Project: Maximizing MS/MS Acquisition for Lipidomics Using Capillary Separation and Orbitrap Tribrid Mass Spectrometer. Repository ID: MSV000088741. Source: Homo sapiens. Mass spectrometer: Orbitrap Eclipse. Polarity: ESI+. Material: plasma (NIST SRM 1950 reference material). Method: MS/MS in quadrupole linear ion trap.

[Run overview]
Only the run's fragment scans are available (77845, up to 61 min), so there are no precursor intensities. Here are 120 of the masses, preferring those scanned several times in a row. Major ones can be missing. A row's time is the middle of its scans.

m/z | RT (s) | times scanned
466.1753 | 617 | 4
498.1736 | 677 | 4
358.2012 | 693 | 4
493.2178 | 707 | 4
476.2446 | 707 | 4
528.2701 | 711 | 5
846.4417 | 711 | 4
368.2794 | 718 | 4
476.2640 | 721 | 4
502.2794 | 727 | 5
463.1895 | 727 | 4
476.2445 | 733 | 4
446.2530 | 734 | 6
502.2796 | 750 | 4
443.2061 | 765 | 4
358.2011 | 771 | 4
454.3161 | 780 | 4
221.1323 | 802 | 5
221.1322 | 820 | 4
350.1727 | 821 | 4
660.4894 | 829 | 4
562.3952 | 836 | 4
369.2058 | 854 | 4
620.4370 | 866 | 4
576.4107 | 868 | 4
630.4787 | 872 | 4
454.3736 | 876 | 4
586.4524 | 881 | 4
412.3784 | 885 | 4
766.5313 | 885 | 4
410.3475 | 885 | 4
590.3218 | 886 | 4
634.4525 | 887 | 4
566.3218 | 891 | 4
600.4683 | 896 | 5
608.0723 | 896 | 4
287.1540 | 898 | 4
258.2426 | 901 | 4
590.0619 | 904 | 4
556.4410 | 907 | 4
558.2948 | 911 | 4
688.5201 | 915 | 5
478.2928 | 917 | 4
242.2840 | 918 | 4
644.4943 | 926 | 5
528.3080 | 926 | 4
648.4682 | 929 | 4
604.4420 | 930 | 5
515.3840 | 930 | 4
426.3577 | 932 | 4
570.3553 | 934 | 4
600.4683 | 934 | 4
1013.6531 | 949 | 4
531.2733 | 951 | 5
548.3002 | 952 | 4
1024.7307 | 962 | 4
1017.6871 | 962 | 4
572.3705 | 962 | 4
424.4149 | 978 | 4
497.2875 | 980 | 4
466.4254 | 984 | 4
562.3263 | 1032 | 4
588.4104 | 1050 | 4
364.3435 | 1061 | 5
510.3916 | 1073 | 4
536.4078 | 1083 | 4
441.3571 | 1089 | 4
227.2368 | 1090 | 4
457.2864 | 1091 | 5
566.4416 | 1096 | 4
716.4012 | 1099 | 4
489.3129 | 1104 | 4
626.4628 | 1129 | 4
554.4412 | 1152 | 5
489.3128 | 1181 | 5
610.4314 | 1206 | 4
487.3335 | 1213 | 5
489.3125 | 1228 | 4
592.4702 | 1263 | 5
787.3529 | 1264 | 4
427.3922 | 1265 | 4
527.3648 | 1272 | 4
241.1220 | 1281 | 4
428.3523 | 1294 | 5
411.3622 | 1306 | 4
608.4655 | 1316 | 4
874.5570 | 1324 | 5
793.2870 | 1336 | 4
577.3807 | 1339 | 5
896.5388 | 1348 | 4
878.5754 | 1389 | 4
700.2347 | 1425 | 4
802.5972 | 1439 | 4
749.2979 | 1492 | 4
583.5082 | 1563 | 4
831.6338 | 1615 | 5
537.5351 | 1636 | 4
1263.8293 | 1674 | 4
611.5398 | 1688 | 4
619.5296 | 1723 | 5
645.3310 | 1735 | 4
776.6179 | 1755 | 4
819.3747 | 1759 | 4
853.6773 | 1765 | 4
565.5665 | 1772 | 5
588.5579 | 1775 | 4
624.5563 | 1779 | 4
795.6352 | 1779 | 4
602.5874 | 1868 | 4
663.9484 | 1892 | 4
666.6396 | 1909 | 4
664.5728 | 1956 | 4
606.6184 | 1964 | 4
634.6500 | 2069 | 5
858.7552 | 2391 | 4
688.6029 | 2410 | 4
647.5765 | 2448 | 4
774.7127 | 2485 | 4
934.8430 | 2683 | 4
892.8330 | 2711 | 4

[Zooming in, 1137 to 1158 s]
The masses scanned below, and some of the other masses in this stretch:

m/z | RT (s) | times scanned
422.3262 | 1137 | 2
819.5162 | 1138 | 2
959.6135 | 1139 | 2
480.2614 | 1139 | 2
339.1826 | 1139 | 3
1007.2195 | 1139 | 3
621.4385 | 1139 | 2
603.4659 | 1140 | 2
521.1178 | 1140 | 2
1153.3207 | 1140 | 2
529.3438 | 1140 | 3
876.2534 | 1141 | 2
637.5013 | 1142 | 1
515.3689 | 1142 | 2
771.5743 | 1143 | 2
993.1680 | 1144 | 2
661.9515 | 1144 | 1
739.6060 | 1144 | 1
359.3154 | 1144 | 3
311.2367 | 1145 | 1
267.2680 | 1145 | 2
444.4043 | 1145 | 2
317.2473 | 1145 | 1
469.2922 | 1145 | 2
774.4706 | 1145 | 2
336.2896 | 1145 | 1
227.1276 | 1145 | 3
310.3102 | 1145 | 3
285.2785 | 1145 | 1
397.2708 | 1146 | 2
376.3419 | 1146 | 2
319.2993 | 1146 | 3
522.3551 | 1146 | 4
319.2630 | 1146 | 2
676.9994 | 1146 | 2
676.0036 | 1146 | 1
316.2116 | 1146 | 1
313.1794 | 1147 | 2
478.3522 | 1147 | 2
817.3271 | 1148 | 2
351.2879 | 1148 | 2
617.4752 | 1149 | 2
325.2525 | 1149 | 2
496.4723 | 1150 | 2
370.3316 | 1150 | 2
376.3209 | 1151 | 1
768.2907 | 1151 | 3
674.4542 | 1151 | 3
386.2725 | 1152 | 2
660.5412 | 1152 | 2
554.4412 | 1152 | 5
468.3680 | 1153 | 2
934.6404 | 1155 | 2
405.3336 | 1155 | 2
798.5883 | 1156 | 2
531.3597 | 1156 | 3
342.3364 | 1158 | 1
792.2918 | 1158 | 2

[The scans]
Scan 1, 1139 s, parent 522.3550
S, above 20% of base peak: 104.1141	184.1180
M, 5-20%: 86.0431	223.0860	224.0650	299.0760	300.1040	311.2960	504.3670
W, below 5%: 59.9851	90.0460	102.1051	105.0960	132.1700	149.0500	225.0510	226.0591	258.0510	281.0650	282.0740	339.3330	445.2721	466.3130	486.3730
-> Composition C26H53NO7P+; not identified further. This scan alone may not settle the call. Some main peaks are unassigned, so the spectrum may be mixed.

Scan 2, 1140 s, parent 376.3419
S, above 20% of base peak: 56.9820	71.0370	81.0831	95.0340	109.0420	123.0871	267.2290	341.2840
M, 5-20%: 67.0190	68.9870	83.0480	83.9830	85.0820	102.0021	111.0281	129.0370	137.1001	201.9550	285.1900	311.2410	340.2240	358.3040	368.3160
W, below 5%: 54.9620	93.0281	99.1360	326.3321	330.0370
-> Best ion formula, uncertain: C21H46NO4+. Some main peaks are unassigned, so the spectrum may be mixed.

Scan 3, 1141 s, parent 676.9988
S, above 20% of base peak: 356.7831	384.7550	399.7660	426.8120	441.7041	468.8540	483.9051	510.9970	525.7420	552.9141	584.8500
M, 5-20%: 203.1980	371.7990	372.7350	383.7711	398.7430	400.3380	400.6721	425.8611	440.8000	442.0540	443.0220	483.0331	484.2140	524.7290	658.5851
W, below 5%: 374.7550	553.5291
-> Reads as inorganic or metal-containing ion. (p = 0.65)

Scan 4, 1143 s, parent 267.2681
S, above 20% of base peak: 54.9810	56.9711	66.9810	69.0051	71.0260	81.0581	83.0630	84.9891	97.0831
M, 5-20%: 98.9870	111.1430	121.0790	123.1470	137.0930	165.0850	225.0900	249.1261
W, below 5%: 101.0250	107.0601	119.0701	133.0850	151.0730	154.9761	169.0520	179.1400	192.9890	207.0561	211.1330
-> Composition C18H35O+; not identified further. This scan alone may not settle the call. Some main peaks are unassigned, so the spectrum may be mixed.

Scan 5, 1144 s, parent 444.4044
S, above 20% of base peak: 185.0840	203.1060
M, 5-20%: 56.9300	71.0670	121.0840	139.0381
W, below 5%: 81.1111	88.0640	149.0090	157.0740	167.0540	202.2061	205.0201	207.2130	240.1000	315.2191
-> Best ion formula, uncertain: C26H54NO4+. This scan alone may not settle the call.

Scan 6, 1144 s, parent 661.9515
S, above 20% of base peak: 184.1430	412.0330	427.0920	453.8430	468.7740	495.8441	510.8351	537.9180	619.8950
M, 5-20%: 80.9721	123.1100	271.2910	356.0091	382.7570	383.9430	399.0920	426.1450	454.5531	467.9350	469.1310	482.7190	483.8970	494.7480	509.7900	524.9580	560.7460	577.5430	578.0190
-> Reads as inorganic or metal-containing ion. (p = 0.65)

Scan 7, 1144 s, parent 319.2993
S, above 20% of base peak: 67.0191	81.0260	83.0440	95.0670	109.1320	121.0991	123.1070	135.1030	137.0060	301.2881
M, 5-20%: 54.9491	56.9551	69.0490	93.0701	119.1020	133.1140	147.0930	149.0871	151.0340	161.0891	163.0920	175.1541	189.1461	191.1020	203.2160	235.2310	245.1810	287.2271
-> Composition C22H39O+; not identified further. This scan alone may not settle the call. Some main peaks are unassigned, so the spectrum may be mixed.

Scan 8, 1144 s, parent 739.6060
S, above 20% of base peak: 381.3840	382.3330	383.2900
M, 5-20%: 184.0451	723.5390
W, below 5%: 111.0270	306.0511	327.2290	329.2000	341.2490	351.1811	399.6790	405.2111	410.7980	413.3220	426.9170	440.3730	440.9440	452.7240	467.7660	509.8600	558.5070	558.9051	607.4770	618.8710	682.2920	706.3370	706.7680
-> Composition C42H84NaO8+; not identified further. This scan alone may not settle the call. Some main peaks are unassigned, so the spectrum may be mixed.

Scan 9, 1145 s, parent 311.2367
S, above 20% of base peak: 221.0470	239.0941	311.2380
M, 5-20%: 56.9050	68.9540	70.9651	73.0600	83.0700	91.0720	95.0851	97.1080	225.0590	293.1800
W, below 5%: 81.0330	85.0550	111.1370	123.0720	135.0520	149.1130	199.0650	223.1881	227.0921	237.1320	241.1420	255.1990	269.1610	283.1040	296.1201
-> No confident formula. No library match.

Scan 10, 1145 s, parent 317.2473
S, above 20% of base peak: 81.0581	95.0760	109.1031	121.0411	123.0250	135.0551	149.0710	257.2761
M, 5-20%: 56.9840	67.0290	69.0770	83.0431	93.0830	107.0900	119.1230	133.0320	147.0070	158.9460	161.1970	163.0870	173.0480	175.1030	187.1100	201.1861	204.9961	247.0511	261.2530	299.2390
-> No confident formula. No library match.

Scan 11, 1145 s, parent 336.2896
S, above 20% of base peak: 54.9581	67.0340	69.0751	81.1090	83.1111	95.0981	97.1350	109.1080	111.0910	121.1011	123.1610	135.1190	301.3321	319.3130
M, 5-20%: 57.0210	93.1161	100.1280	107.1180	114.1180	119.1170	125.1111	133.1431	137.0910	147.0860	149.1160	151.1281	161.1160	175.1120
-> Best ion formula, uncertain: C21H38NO2+. Some main peaks are unassigned, so the spectrum may be mixed.

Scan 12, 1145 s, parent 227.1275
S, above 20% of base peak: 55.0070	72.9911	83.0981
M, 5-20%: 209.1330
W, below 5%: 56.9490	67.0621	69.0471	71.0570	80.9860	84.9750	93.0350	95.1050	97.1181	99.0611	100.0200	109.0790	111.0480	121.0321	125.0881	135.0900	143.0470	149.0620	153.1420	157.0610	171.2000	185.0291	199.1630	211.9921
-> Composition C12H19O4+; not identified further. This scan alone may not settle the call. Some main peaks are unassigned, so the spectrum may be mixed.

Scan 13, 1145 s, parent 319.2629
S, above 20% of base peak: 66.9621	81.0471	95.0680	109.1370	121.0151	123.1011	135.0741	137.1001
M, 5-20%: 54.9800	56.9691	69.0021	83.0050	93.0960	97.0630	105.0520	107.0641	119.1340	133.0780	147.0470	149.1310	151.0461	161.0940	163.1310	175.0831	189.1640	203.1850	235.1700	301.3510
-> Best ion formula, uncertain: C21H35O2+. Another ion of the same compound would help confirm this. Some main peaks are unassigned, so the spectrum may be mixed.

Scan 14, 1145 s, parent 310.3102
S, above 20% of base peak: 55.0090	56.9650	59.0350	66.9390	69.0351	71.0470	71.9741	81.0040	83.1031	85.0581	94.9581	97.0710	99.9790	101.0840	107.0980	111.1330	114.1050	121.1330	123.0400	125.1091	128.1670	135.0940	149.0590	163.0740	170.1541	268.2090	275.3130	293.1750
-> No confident formula. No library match.

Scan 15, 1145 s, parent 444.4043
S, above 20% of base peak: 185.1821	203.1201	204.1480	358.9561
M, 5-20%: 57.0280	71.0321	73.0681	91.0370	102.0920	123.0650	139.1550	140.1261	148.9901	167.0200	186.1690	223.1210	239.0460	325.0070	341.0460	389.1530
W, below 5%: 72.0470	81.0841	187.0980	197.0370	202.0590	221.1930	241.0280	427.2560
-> Best ion formula, uncertain: C26H54NO4+. Some main peaks are unassigned, so the spectrum may be mixed.

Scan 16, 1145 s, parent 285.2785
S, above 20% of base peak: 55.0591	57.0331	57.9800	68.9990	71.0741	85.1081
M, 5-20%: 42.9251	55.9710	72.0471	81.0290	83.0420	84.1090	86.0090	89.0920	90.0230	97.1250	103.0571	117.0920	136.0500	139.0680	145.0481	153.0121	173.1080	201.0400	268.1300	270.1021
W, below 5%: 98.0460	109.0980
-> Best ion formula, uncertain: C18H37O2+. Some main peaks are unassigned, so the spectrum may be mixed.

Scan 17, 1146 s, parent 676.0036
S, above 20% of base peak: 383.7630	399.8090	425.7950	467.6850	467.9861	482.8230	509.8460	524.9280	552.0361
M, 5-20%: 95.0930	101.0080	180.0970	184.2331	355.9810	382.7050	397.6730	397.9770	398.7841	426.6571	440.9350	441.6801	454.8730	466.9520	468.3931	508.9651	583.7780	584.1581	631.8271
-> Reads as inorganic or metal-containing ion. (p = 0.65)

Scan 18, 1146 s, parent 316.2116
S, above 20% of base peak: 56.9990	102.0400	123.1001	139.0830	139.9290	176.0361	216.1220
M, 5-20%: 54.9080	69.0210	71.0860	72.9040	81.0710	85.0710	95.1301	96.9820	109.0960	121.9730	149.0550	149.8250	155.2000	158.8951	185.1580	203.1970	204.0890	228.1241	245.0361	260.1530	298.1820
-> Best ion formula, uncertain: C16H30NO5+. Some main peaks are unassigned, so the spectrum may be mixed.

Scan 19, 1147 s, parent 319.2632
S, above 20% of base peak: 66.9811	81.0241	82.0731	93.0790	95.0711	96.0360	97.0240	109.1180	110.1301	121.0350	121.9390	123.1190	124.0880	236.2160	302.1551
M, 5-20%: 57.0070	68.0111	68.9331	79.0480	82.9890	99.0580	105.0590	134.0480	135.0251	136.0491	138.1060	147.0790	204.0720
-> Best ion formula, uncertain: C21H35O2+. Some main peaks are unassigned, so the spectrum may be mixed.

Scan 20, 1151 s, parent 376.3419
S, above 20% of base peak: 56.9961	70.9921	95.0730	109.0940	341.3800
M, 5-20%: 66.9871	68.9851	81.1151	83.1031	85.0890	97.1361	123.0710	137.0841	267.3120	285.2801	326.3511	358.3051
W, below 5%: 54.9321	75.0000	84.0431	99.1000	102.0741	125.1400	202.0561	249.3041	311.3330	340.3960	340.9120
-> Best ion formula, uncertain: C21H46NO4+. This scan alone may not settle the call. Some main peaks are unassigned, so the spectrum may be mixed.

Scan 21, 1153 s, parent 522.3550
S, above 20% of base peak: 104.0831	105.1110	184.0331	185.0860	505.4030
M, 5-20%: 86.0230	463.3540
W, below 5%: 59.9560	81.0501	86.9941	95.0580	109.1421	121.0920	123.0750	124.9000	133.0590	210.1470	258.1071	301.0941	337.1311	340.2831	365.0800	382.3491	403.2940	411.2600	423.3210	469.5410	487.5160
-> Best ion formula, uncertain: C26H53NO7P+. This scan alone may not settle the call. Some main peaks are unassigned, so the spectrum may be mixed.

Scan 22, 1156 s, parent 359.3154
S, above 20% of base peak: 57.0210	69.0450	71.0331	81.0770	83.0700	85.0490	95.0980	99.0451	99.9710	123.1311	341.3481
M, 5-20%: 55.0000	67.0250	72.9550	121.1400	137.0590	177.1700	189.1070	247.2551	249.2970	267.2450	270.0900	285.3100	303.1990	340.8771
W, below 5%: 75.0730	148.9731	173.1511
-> Composition C21H43O4+; not identified further. This scan alone may not settle the call. Some main peaks are unassigned, so the spectrum may be mixed.

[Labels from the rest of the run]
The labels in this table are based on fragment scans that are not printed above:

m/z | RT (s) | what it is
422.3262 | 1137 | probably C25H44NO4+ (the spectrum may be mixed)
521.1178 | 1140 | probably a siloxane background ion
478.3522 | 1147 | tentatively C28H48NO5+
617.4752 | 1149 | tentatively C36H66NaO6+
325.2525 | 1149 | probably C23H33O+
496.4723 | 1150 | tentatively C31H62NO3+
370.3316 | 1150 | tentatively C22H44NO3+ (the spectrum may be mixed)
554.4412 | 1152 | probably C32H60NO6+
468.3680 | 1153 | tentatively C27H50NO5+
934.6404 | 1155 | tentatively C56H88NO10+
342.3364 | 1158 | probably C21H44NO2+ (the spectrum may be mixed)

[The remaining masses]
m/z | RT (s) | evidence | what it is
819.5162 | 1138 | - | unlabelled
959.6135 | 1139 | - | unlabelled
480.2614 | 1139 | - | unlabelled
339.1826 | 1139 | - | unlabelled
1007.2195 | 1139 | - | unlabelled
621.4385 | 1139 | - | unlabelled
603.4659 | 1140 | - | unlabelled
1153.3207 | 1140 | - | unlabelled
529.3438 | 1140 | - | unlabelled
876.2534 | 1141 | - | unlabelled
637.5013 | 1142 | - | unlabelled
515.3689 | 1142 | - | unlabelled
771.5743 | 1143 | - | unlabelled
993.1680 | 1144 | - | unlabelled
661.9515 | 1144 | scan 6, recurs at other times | probably an inorganic or metal-containing ion (perhaps background, or a peak's tail)
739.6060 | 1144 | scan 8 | probably C42H84NaO8+ (the spectrum may be mixed)
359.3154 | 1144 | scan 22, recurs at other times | probably C21H43O4+ (the spectrum may be mixed) (perhaps background, or a peak's tail)
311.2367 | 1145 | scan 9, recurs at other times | unlabelled (perhaps background, or a peak's tail)
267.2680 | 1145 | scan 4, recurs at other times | probably C18H35O+ (the spectrum may be mixed) (perhaps background, or a peak's tail)
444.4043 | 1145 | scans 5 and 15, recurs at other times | tentatively C26H54NO4+ (perhaps background, or a peak's tail)
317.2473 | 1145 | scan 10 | unlabelled
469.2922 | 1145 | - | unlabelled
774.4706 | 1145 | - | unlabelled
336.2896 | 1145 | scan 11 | tentatively C21H38NO2+ (the spectrum may be mixed)
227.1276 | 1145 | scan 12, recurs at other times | probably C12H19O4+ (the spectrum may be mixed) (perhaps background, or a peak's tail)
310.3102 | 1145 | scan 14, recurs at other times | unlabelled (perhaps background, or a peak's tail)
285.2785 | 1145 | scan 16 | tentatively C18H37O2+ (the spectrum may be mixed)
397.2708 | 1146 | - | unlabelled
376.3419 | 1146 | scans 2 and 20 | tentatively C21H46NO4+ (the spectrum may be mixed)
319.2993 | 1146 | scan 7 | probably C22H39O+ (the spectrum may be mixed)
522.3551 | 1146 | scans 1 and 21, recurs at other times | probably C26H53NO7P+ (the spectrum may be mixed) (perhaps background, or a peak's tail)
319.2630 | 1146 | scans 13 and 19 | tentatively C21H35O2+ (the spectrum may be mixed)
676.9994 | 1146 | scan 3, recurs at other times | probably an inorganic or metal-containing ion (perhaps background, or a peak's tail)
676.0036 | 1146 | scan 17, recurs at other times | probably an inorganic or metal-containing ion (perhaps background, or a peak's tail)
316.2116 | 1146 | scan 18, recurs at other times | tentatively C16H30NO5+ (the spectrum may be mixed) (perhaps background, or a peak's tail)
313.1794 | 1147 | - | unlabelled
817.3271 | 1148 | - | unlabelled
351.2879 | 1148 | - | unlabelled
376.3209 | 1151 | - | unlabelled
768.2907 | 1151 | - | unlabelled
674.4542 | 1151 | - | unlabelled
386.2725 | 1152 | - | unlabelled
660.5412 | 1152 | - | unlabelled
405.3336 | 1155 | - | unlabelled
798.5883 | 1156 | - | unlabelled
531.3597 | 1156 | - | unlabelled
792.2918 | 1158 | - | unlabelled